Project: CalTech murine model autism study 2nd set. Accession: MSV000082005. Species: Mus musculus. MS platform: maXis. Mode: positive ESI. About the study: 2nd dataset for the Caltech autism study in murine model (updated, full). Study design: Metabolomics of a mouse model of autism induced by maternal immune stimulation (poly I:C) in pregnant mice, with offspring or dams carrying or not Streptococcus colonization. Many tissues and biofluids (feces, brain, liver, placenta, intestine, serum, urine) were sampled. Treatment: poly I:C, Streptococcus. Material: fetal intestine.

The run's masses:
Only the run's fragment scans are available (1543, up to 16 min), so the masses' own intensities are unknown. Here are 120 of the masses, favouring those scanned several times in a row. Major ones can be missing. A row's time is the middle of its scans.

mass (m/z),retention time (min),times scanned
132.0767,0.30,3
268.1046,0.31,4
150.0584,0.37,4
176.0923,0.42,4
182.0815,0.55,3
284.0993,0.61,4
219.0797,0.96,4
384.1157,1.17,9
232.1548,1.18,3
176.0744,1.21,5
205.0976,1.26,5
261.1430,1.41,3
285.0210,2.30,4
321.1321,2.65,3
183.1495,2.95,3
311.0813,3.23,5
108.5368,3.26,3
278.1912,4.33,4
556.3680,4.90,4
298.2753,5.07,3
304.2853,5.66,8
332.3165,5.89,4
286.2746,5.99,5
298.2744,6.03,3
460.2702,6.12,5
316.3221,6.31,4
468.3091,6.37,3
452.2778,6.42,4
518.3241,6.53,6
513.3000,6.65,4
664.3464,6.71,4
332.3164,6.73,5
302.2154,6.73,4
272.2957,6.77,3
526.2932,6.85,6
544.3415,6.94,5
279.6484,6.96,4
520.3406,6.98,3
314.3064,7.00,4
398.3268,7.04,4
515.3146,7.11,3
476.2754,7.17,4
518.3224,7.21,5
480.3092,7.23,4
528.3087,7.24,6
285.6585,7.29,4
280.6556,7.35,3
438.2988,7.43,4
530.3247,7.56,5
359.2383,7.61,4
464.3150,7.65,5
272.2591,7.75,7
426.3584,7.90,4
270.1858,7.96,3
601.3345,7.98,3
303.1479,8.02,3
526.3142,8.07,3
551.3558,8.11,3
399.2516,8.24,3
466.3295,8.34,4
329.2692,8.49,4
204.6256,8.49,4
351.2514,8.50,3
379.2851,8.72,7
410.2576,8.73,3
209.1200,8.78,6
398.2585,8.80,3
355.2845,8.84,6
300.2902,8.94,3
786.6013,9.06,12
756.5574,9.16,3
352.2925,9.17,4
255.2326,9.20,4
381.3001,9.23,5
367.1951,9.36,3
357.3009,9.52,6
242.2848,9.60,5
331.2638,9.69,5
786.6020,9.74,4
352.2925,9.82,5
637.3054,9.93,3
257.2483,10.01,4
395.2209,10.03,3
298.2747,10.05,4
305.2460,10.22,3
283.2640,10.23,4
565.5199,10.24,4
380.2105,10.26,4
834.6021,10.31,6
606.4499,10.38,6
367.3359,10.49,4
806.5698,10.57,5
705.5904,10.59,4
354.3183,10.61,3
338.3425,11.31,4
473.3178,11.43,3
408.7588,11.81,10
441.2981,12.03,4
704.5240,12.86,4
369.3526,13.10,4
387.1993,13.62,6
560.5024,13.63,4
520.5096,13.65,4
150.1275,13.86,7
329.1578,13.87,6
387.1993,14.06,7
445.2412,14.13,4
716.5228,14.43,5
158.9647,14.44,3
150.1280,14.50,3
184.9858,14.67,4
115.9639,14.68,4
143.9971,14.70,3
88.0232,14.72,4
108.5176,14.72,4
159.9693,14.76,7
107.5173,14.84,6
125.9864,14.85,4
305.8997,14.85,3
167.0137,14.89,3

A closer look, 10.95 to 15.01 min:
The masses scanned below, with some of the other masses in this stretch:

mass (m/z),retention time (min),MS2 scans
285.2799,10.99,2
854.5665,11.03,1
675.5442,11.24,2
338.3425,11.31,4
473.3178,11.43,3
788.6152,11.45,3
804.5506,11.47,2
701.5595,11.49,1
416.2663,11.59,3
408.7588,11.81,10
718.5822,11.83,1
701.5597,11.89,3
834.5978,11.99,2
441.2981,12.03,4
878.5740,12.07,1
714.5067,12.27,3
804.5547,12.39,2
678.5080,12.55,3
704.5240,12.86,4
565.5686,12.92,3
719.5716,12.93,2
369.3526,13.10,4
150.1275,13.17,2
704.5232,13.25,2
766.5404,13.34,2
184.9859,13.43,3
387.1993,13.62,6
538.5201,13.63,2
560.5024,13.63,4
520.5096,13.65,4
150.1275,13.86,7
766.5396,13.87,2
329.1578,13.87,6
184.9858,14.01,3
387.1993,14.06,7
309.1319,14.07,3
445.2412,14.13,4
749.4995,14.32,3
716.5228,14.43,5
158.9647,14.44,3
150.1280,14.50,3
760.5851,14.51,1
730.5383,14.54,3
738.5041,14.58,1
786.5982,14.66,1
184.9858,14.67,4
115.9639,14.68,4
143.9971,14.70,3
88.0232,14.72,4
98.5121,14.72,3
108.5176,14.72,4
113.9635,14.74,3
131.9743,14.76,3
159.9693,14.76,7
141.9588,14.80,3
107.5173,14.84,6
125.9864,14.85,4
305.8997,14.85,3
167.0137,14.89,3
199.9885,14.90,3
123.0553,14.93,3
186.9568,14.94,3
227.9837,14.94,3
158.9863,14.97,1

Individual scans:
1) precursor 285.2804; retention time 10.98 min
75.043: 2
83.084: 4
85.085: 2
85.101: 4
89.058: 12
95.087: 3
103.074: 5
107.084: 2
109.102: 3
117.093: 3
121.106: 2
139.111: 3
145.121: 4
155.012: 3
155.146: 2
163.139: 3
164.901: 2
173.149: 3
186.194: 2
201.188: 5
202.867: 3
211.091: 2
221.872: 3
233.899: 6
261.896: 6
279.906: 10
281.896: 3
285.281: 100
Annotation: Ion formula C18H37O2+; adduct and structure open. This scan alone may not settle the call.

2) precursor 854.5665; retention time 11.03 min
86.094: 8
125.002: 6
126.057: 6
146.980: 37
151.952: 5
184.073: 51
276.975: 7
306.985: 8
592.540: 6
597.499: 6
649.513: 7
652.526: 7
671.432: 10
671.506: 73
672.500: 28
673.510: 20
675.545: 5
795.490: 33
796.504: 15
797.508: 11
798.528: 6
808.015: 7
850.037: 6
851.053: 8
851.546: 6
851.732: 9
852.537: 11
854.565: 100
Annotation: Ion C48H82NNaO8P+, likely [M+Na]+ of C48H82NO8P; structure open. Confidence 0.91.
Peaks:
m/z 151.952 C3NNaO3P+
m/z 597.499 C34H71NaO4P+
m/z 671.506 C45H67O4+
m/z 675.545 C40H77NaO4P+
m/z 796.504 C45H74NaO8P+•
m/z 797.508 C45H75NaO8P+
m/z 854.565 C48H82NNaO8P+ (precursor)

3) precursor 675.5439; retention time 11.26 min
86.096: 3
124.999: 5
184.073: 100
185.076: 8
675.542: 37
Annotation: Ion C37H76N2O6P+, likely [M+H]+ of C37H75N2O6P; structure open. Confidence 0.96.
Peaks:
m/z 124.999 C4HN2O3+
m/z 184.073 C5H15NO4P+
m/z 675.542 C37H76N2O6P+ (precursor)

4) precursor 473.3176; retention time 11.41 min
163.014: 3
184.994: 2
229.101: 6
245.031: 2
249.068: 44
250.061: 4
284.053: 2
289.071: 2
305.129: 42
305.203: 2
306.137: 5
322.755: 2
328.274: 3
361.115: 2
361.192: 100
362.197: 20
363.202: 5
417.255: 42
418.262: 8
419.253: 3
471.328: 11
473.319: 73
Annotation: Ion C29H46O3P+, likely [M+H]+ of C29H45O3P; structure open. Confidence 0.92.
Peaks:
m/z 229.101 C18H13+
m/z 249.068 C13H14O3P+
m/z 361.192 C21H30O3P+
m/z 417.255 C25H38O3P+
m/z 473.319 C29H46O3P+ (precursor)
Ranked candidates for C29H45O3P [M+H]+:
CC(C)(C)c1ccc(OP(C)(=O)Oc2ccc(C(C)(C)C)cc2C(C)(C)C)c(C(C)(C)C)c1: 0.25
bis(2,4-ditert-butylphenyl) methyl phosphite, COP(Oc1ccc(C(C)(C)C)cc1C(C)(C)C)Oc1ccc(C(C)(C)C)cc1C(C)(C)C: 0.14
Cc1cc(C(C)(C)C)c(OP(O)Oc2ccc(C(C)(C)C)cc2C(C)(C)C)c(C(C)(C)C)c1: 0.11
other: 0.50

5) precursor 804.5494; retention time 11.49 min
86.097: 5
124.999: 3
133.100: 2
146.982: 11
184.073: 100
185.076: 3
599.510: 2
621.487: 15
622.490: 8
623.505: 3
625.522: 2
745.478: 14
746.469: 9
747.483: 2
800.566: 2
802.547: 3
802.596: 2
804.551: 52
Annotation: Ion formula C44H80NNaO8P+; adduct and structure open. Confidence 0.98.
Peaks:
m/z 86.097 C5H12N+
m/z 146.982 C2H5NaO4P+
m/z 745.478 C41H71NaO8P+
m/z 804.551 C44H80NNaO8P+ (precursor)

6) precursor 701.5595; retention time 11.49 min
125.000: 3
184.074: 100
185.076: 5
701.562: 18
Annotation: Ion C39H78N2O6P+, likely [M+H]+ of C39H77N2O6P; structure open. Confidence 1.00.
Peaks:
m/z 184.074 C5H15NO4P+
m/z 701.562 C39H78N2O6P+ (precursor)

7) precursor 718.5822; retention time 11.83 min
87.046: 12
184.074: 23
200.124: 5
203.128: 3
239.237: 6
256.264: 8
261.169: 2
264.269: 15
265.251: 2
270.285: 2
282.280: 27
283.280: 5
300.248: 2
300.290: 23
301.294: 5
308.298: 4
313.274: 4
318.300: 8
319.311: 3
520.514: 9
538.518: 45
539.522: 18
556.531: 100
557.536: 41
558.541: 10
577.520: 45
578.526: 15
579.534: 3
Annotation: Lipid HexCer 34:0;O3 (C40H79NO9, [M+H]+); chains and positions are not fixed. Confidence 0.95.
Peaks:
m/z 239.237 C16H31O+
m/z 256.264 C16H34NO+
m/z 264.269 C18H34N+
m/z 282.280 C18H36NO+
m/z 300.290 C18H38NO2+
m/z 318.300 C18H40NO3+
m/z 538.518 C34H68NO3+
m/z 556.531 C34H70NO4+
m/z 577.520 C37H69O4+

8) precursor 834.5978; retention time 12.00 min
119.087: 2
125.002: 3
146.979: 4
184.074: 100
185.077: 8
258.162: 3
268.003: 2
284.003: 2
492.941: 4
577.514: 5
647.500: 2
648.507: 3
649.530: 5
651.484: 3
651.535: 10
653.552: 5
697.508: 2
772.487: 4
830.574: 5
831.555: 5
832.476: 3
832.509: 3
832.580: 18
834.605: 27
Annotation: Probably PC 40:6, C48H84NO8P, as [M+H]+. Confidence 0.90.
Peaks:
m/z 184.074 C5H15NO4P+
m/z 834.605 C48H85NO8P+ (precursor)

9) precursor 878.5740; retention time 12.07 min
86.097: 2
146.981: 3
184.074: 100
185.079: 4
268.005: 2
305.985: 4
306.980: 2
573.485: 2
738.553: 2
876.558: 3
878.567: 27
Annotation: Ion formula probably C52H81NO8P+. Confidence 0.79.
Peaks:
m/z 184.074 C5H15NO4P+
m/z 878.567 C52H81NO8P+ (precursor)

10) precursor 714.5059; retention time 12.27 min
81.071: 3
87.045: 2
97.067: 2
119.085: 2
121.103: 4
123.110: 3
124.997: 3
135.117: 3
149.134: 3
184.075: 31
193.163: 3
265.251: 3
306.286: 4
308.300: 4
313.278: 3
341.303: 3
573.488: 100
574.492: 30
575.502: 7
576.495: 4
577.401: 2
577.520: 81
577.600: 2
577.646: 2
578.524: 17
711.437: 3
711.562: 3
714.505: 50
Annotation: Ion formula C39H73NO8P+; adduct and structure open. This scan alone may not settle the call. Confidence 0.96.
Peaks:
m/z 573.488 C37H65O4+
m/z 577.520 C37H69O4+
m/z 714.505 C39H73NO8P+ (precursor)

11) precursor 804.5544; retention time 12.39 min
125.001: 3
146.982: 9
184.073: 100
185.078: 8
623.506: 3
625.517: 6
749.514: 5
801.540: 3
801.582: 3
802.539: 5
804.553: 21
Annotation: Lipid PC 38:7 (C46H78NO8P, [M+H]+); chains and positions are not fixed. Confidence 0.95.
Peaks:
m/z 184.073 C5H15NO4P+
m/z 749.514 C43H74O8P+
m/z 804.553 C46H79NO8P+ (precursor)

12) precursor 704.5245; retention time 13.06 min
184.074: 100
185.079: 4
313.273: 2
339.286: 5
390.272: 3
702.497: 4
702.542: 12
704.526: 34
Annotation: Level 3: PC 30:1 | C38H74NO8P | [M+H]+. Only the total of carbons and double bonds is known.
Peaks:
m/z 184.074 C5H15NO4P+
m/z 704.526 C38H75NO8P+ (precursor)

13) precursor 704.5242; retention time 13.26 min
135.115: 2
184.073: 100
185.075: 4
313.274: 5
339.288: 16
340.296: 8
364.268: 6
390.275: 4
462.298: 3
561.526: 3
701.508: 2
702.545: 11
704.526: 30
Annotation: Fragments are those of a phosphatidylcholine. Mass fits PC 30:1, C38H74NO8P, as [M+H]+.
Peaks:
m/z 184.073 C5H15NO4P+
m/z 313.274 C19H37O3+
m/z 704.526 C38H75NO8P+ (precursor)

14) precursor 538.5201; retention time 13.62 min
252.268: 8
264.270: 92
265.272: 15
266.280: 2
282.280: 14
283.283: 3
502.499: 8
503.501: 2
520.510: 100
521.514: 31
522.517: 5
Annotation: Fragments are those of a ceramide. Mass fits Cer 18:1;O2/16:0, C34H67NO3, as [M+H]+.
Peaks:
m/z 252.268 C17H34N+
m/z 264.270 C18H34N+
m/z 282.280 C18H36NO+
m/z 502.499 C34H64NO+
m/z 520.510 C34H66NO2+

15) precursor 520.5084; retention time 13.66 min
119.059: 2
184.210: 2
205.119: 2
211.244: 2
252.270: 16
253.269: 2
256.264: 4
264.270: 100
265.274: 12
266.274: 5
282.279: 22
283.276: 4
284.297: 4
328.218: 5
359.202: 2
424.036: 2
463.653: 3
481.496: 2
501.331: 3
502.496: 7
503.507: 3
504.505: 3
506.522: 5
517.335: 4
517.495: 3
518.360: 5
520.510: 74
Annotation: Elutes with scan 14, and the two masses fit one molecule, C34H67NO3, as [M+H]+ there and [M+H-H2O]+ here. That would make the ion C34H66NO2+.
Peaks:
m/z 256.264 C16H34NO+
m/z 264.270 C18H34N+
m/z 282.279 C18H36NO+
m/z 520.510 C34H66NO2+ (precursor)

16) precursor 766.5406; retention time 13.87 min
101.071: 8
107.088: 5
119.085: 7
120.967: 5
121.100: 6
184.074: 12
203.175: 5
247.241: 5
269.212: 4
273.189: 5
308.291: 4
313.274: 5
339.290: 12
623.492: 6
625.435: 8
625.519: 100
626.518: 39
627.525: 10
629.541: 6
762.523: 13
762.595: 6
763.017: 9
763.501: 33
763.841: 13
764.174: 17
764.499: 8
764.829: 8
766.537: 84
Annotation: Ion formula C43H77NO8P+; adduct and structure open. Confidence 0.98.
Peaks:
m/z 119.085 C9H11+
m/z 184.074 C5H15NO4P+
m/z 269.212 C16H29O3+
m/z 313.274 C19H37O3+
m/z 339.290 C21H39O3+
m/z 625.519 C41H69O4+
m/z 766.537 C43H77NO8P+ (precursor)

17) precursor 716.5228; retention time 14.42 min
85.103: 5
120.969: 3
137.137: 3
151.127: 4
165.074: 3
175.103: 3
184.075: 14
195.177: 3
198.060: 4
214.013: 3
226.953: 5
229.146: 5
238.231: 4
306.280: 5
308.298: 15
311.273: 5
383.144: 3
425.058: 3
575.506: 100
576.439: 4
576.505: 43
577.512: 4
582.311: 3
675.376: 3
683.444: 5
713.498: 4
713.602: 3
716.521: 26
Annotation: Ion formula C39H75NO8P+; adduct and structure open. Confidence 1.00.
Peaks:
m/z 306.280 C20H36NO+
m/z 311.273 C23H35+
m/z 575.506 C37H67O4+
m/z 716.521 C39H75NO8P+ (precursor)

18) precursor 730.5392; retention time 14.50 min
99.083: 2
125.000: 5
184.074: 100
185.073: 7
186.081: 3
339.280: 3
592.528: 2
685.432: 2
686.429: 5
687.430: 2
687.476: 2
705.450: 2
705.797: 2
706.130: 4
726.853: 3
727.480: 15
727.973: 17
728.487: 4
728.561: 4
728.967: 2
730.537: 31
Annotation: [M+H]+ of PC 32:2, C40H76NO8P (rule-based lipid annotation).
Peaks:
m/z 125.000 C2H6O4P+
m/z 184.074 C5H15NO4P+
m/z 730.537 C40H77NO8P+ (precursor)

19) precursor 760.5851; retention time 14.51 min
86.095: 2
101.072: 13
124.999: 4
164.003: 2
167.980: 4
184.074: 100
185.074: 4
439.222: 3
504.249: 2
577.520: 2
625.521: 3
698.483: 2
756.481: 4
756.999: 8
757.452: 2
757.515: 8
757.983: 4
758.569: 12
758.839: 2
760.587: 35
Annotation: [M+H]+ of PC 34:1, C42H82NO8P (rule-based lipid annotation).
Peaks:
m/z 184.074 C5H15NO4P+
m/z 760.587 C42H83NO8P+ (precursor)

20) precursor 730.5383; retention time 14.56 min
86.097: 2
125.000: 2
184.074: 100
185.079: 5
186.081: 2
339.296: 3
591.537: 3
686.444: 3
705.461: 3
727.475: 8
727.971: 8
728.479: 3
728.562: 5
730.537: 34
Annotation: Lipid: PC 32:2 (C40H76NO8P, [M+H]+).
Peaks:
m/z 184.074 C5H15NO4P+
m/z 730.537 C40H77NO8P+ (precursor)

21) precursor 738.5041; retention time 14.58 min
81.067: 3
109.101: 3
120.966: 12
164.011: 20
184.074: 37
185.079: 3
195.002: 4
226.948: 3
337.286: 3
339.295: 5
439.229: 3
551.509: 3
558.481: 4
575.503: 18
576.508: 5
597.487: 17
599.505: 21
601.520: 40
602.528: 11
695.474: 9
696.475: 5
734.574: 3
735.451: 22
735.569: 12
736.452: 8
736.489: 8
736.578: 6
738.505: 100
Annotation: Ion formula C39H74NNaO8P+; adduct and structure open. Confidence 0.96.
Peaks:
m/z 109.101 C8H13+
m/z 195.002 C3H9NaO6P+
m/z 601.520 C37H70NaO4+
m/z 602.528 C35H73NO4P+
m/z 738.505 C39H74NNaO8P+ (precursor)

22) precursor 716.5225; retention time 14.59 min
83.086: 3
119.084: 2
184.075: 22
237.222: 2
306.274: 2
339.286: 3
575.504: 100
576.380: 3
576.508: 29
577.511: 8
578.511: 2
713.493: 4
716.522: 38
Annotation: Ion formula C39H75NO8P+; adduct and structure open. Confidence 1.00.
Peaks:
m/z 184.075 C12H10NO+
m/z 575.504 C37H67O4+
m/z 716.522 C39H75NO8P+ (precursor)

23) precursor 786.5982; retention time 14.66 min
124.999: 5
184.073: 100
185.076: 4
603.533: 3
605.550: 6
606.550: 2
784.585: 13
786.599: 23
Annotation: [M+H]+ of PC 36:2, C44H84NO8P (rule-based lipid annotation).
Peaks:
m/z 184.073 C5H15NO4P+
m/z 605.550 C39H73O4+
m/z 786.599 C44H85NO8P+ (precursor)

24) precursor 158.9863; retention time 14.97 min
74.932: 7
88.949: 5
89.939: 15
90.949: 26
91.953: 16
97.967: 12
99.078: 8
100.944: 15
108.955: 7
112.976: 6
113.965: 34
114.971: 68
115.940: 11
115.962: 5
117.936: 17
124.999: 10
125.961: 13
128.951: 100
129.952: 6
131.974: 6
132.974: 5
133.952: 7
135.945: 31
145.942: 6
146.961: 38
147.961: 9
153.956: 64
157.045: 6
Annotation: Likely inorganic or metal-containing ion. Confidence 0.65.

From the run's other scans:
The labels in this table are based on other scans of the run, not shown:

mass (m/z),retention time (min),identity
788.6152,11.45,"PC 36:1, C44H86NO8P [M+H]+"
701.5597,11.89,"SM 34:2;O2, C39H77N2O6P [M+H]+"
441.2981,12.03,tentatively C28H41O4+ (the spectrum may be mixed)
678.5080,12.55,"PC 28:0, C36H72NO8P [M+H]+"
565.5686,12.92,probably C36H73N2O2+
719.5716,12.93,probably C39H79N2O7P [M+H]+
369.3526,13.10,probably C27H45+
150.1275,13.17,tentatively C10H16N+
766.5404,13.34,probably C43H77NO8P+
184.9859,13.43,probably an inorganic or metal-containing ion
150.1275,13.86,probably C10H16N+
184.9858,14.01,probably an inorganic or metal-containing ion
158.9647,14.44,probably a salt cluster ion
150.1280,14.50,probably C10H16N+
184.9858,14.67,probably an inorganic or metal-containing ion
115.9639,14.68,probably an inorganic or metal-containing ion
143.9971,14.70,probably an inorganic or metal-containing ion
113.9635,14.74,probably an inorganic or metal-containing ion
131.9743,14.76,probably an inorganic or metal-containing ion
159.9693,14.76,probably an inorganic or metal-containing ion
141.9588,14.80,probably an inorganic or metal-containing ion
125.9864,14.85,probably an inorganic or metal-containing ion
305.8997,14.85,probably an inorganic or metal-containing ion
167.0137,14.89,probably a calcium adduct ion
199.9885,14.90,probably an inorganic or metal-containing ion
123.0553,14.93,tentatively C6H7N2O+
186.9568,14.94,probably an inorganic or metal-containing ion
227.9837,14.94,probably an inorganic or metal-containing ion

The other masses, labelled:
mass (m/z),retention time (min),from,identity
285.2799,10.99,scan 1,probably C18H37O2+
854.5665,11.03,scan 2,probably C48H82NO8P [M+Na]+
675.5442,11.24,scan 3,probably C37H75N2O6P [M+H]+
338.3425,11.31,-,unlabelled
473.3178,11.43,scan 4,probably C29H45O3P [M+H]+
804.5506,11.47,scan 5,C44H80NNaO8P+
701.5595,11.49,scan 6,probably C39H77N2O6P [M+H]+
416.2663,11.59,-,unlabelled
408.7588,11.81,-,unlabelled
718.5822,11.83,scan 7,"HexCer 34:0;O3, C40H79NO9 [M+H]+"
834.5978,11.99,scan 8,"likely PC 40:6, C48H84NO8P [M+H]+"
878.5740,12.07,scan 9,tentatively C52H81NO8P+
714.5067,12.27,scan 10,probably C39H73NO8P+
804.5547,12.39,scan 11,"PC 38:7, C46H78NO8P [M+H]+"
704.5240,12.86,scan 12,"PC 30:1, C38H74NO8P [M+H]+"
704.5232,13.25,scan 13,"PC 30:1, C38H74NO8P [M+H]+"
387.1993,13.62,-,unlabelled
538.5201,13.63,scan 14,"Cer 18:1;O2/16:0, C34H67NO3 [M+H]+"
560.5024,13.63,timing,probably [M+Na]+ of the molecule that gives 538.5201 (Cer 18:1;O2/16:0)
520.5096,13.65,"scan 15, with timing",probably [M+H-H2O]+ of the molecule that gives 538.5201 (Cer 18:1;O2/16:0)
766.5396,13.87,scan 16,C43H77NO8P+
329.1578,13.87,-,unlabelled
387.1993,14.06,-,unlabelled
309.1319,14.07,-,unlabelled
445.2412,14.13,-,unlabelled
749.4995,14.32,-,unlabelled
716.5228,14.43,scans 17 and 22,C39H75NO8P+
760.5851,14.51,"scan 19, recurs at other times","PC 34:1, C42H82NO8P [M+H]+ (perhaps background, or a peak's tail)"
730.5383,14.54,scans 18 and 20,"PC 32:2, C40H76NO8P [M+H]+"
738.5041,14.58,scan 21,C39H74NNaO8P+
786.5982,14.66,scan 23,"PC 36:2, C44H84NO8P [M+H]+"
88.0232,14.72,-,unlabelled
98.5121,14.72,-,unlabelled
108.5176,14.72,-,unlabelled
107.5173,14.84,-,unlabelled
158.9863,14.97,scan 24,probably an inorganic or metal-containing ion

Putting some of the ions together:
- At 13.63 min, 3 masses probably come from one molecule, Cer 18:1;O2/16:0 (C34H67NO3): 538.5201 [M+H]+, 560.5024 [M+Na]+ and 520.5096 [M+H-H2O]+.